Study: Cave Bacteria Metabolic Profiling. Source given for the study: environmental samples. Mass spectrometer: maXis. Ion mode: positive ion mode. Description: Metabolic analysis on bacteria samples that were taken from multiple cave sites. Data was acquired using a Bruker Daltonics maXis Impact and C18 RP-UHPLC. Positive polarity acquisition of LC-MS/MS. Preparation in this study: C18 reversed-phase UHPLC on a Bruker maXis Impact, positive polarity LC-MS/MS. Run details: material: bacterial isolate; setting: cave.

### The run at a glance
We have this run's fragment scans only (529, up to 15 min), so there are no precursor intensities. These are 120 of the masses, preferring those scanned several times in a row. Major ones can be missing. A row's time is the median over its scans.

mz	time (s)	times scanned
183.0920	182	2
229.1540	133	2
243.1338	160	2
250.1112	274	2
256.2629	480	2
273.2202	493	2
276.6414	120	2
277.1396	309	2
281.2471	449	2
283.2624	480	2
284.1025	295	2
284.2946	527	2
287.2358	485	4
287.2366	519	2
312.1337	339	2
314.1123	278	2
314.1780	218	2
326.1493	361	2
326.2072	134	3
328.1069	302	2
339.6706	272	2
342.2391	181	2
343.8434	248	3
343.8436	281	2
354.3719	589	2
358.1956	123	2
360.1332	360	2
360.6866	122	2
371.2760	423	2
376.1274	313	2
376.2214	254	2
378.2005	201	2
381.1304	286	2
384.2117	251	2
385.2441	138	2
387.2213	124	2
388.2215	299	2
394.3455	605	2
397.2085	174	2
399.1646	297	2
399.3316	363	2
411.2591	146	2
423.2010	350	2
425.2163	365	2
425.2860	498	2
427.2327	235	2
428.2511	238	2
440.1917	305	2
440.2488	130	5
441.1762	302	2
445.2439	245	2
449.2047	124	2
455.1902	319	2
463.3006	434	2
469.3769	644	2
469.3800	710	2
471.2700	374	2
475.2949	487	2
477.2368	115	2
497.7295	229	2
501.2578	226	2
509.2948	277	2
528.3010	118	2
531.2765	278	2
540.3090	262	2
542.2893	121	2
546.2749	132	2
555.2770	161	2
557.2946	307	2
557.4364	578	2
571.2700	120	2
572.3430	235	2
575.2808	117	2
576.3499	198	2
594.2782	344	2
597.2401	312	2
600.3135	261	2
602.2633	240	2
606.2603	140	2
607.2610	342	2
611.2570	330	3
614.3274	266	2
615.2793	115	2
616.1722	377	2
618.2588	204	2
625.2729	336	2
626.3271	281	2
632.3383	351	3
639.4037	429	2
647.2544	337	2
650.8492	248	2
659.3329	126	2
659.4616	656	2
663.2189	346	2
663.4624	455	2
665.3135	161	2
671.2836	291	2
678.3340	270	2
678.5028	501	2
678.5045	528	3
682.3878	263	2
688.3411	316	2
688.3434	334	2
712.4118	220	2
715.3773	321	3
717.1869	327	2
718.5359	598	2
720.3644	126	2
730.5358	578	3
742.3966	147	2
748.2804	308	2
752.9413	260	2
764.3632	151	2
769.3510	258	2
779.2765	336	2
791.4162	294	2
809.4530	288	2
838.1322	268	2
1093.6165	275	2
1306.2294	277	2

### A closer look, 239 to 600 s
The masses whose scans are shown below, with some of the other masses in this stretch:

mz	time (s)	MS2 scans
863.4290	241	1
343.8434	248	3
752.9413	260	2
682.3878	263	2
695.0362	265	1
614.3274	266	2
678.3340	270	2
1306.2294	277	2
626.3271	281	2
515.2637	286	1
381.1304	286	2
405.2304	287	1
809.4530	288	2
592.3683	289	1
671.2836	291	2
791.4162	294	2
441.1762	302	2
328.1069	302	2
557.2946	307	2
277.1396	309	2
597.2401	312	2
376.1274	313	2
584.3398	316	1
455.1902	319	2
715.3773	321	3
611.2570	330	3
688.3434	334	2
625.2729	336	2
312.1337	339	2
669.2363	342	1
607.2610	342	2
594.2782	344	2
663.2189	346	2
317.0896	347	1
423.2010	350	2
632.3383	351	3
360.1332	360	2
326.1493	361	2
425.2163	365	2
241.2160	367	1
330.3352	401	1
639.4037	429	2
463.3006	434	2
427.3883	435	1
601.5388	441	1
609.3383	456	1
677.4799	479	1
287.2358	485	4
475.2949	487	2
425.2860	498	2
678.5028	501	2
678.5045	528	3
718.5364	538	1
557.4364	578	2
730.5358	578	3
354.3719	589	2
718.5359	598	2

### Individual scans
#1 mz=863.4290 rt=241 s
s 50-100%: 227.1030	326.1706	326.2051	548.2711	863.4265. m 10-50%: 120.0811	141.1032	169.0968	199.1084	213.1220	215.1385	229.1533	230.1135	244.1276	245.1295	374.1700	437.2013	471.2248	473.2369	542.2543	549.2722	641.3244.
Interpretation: Likely formula C43H58N8O11 ([M+H]+, ion C43H59N8O11+).
Annotated peaks:
- 863.4265 precursor
- 199.1084 C9H15N2O3+
- 169.0968 C8H13N2O2+
- 141.1032 C7H13N2O+
- 120.0811 C8H10N+

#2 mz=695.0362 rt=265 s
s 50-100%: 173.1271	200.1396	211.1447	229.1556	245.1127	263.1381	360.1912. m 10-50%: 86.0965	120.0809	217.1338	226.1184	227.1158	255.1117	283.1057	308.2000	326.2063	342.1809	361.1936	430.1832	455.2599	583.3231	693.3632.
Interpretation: Small ions: 86.0965 C5H12N+. Often a marker: 86.0965 (leucine or isoleucine immonium); isomers are possible. No confident formula. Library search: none.

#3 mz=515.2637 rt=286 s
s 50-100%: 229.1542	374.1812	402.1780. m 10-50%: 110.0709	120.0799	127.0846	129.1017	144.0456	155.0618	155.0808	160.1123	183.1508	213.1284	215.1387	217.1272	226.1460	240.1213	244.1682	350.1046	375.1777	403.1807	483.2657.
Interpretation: No confident formula. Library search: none.

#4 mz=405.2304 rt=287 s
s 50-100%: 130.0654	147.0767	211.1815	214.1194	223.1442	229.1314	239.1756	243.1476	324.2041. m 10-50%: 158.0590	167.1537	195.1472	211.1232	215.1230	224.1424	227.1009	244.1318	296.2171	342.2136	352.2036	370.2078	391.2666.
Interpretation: No confident formula. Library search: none.

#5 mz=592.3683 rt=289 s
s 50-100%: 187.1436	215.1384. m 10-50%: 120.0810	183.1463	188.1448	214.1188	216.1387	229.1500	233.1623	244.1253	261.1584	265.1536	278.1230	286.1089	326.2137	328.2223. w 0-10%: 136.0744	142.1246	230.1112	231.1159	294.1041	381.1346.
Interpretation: Likely formula C30H49N5O7 ([M+H]+, ion C30H50N5O7+). A better scan would help confirm this.
Annotated peaks:
- 326.2137 C21H28NO2+
- 244.1253 C5H18N5O6+
- 231.1159 C18H15+
- 216.1387 C14H18NO+
- 215.1384 C10H19N2O3+
- 214.1188 C9H16N3O3+
- 187.1436 C9H19N2O2+
- 142.1246 C8H16NO+
- 120.0810 C8H10N+

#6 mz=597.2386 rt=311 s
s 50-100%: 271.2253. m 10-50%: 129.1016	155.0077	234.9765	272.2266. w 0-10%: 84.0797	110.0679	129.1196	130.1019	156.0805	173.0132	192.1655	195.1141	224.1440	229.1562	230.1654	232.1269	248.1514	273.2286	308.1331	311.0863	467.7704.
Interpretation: Small ions: 84.0797 C5H10N+. No confident formula. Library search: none.

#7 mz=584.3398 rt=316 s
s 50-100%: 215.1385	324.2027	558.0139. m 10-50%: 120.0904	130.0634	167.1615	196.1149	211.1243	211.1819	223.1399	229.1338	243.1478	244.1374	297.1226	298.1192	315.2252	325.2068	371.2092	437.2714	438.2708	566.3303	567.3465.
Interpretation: Mass differences fit H2O to 566.3303. No confident formula. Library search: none.

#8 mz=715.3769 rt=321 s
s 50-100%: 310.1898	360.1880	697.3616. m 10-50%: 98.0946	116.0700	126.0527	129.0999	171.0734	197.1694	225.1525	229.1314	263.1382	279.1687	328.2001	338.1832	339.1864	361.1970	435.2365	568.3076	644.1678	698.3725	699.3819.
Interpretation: Mass differences fit H2O to 697.3616. Small ions: 116.0700 C5H10NO2+, 98.0946 C6H12N+. No confident formula. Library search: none.

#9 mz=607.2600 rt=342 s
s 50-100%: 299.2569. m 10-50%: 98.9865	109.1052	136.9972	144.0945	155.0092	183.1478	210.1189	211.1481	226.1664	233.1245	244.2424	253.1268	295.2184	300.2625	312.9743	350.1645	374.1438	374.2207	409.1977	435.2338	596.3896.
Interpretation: No confident formula. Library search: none.

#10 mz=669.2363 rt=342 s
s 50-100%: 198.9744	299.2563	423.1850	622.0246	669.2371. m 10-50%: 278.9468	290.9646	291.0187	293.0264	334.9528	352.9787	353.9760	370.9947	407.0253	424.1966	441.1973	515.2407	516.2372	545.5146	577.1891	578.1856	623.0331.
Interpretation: Formula candidates: C26H41N2O18+ 0.12. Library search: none.

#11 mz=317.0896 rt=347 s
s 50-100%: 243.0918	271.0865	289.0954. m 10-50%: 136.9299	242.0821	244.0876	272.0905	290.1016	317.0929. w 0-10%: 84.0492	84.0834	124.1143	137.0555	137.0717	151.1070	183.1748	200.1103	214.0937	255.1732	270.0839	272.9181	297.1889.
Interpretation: Likely formula C19H12N2O3 ([M+H]+, ion C19H13N2O3+). A better scan would help confirm this.
Annotated peaks:
- 317.0929 precursor
- 289.0954 C18H13N2O2+ (loss of CO)
- 271.0865 C18H11N2O+ (loss of CH2O2)
- 243.0918 C17H11N2+ (loss of C2H2O3)
Ranked candidates for C19H12N2O3 [M+H]+:
- 1-benzoyl-9H-pyrido[3,4-b]indole-3-carboxylic acid, O=C(O)c1cc2c([nH]c3ccccc32)c(C(=O)c2ccccc2)n1 0.13
- something else 0.87

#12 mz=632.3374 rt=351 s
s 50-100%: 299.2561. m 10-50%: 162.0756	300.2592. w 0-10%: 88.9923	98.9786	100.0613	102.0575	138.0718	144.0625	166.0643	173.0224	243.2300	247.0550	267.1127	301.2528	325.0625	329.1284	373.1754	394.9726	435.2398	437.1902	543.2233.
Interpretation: Likely formula C27H54NO13P ([M+H]+, ion C27H55NO13P+). A better scan would help confirm this.
Annotated peaks:
- 329.1284 C19H22O3P+
- 301.2528 C21H33O+
- 299.2561 C18H35O3+
- 267.1127 C14H20O3P+
- 243.2300 C15H31O2+
- 162.0756 C6H12NO4+

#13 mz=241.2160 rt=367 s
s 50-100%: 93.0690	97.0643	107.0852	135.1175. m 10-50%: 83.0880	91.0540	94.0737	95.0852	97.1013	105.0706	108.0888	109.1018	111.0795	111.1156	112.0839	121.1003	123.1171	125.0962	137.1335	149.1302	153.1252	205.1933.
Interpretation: Likely formula C15H28O2 ([M+H]+, ion C15H29O2+).
Annotated peaks:
- 205.1933 C15H25+ (loss of 2 H2O)
- 137.1335 C10H17+
- 125.0962 C8H13O+
- 123.1171 C9H15+
- 121.1003 C9H13+
- 111.1156 C8H15+
- 111.0795 C7H11O+
- 109.1018 C8H13+
- 107.0852 C8H11+
- 105.0706 C8H9+
- 97.1013 C7H13+
- 97.0643 C6H9O+
- 95.0852 C7H11+
- 93.0690 C7H9+
- 91.0540 C7H7+

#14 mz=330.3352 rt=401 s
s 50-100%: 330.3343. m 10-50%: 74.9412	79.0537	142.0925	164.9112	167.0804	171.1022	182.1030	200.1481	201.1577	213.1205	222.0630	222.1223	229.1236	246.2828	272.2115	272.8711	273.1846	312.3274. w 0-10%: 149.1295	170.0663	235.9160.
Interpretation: Tentative composition C20H44NO2+. A better scan would help confirm this. Much of the strong signal is not assigned to this ion.

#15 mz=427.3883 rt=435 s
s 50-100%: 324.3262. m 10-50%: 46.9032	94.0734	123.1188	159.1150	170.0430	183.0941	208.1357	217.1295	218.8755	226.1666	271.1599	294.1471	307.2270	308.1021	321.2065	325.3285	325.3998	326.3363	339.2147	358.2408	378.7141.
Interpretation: Small ions: 123.1188 C9H15+. Formula candidates: C25H51N2O3+ 0.08. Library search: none.

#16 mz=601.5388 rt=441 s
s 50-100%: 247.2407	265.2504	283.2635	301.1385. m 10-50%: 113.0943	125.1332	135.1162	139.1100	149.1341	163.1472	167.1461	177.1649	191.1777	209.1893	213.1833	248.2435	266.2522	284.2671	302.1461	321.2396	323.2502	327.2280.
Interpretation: Tentative composition C36H73O6+.
Annotated peaks:
- 321.2396 C20H33O3+
- 283.2635 C18H35O2+
- 265.2504 C18H33O+
- 247.2407 C18H31+
- 213.1833 C13H25O2+
- 209.1893 C14H25O+
- 191.1777 C14H23+
- 177.1649 C13H21+
- 163.1472 C12H19+
- 149.1341 C11H17+
- 139.1100 C9H15O+
- 135.1162 C10H15+
- 125.1332 C9H17+
- 113.0943 C7H13O+

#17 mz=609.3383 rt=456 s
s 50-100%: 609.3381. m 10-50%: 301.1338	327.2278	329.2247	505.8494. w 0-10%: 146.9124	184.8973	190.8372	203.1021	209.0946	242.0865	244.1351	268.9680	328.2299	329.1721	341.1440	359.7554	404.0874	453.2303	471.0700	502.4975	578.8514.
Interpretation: No confident formula. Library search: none.

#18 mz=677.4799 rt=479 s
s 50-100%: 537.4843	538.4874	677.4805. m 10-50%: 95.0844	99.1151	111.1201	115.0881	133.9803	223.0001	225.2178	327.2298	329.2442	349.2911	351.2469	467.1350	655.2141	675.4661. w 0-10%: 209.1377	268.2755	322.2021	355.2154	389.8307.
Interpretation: Small ions: 115.0881 C5H11N2O+, 99.1151 C7H15+. No confident formula. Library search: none.

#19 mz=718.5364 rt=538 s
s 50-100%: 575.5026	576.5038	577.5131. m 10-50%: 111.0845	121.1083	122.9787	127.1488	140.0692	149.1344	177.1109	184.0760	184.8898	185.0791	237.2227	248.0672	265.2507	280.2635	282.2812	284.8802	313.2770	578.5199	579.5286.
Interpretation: Tentative composition C39H77NO8P+. Class: Glycerophospholipids.
Annotated peaks:
- 575.5026 C37H67O4+
- 282.2812 C18H36NO+
- 280.2635 C18H34NO+
- 265.2507 C18H33O+
- 248.0672 C9H15NO5P+
- 237.2227 C16H29O+
- 185.0791 C9H13O4+
- 184.0760 C12H10NO+
- 149.1344 C11H17+
- 140.0692 C7H10NO2+
- 127.1488 C9H19+

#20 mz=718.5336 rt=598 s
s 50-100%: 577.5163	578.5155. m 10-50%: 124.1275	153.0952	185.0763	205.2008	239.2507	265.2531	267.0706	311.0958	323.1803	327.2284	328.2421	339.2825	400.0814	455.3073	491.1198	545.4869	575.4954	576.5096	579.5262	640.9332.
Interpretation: Likely formula C39H76NO8P ([M+H]+, ion C39H77NO8P+). Class: Glycerophospholipids.
Annotated peaks:
- 578.5155 C36H68NO4+
- 577.5163 C37H69O4+
- 576.5096 C33H71NO4P+
- 265.2531 C18H33O+

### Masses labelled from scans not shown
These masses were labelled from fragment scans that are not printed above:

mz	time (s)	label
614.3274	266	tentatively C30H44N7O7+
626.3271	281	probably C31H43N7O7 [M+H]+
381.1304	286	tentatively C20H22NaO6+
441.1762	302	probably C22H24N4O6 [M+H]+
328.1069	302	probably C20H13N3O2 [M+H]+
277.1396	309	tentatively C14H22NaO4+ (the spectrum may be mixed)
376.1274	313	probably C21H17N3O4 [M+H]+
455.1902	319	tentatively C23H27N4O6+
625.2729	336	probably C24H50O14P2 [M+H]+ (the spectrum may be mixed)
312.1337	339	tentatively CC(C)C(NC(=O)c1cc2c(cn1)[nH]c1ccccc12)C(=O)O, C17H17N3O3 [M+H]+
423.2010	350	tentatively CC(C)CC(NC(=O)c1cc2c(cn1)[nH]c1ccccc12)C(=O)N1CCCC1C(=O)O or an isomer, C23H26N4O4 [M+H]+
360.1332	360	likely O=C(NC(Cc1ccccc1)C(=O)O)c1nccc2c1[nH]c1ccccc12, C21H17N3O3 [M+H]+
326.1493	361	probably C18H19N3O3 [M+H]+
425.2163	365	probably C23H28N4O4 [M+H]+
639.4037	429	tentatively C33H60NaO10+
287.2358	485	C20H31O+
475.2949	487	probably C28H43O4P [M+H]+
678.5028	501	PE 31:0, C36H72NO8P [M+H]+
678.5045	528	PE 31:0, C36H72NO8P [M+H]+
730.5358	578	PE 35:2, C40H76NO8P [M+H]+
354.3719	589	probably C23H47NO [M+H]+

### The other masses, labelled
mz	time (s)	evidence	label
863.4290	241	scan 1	probably C43H58N8O11 [M+H]+
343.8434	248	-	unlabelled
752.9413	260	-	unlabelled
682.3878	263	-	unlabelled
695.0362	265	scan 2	unlabelled
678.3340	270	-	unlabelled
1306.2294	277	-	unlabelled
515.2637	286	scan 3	unlabelled
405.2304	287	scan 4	unlabelled
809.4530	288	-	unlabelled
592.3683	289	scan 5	probably C30H49N5O7 [M+H]+
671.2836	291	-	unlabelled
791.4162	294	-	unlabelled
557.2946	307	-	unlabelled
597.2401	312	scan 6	unlabelled
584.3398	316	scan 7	unlabelled
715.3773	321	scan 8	unlabelled
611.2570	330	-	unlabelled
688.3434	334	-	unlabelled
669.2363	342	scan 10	unlabelled
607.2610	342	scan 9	unlabelled
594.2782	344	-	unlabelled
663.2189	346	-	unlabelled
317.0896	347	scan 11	probably C19H12N2O3 [M+H]+
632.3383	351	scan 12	probably C27H54NO13P [M+H]+
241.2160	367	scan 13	probably C15H28O2 [M+H]+
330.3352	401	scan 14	tentatively C20H44NO2+ (the spectrum may be mixed)
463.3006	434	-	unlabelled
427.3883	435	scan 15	unlabelled
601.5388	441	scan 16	tentatively C36H73O6+
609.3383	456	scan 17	unlabelled
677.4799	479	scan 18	unlabelled
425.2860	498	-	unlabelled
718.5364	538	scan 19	tentatively C39H77NO8P+
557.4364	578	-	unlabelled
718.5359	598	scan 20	probably C39H76NO8P [M+H]+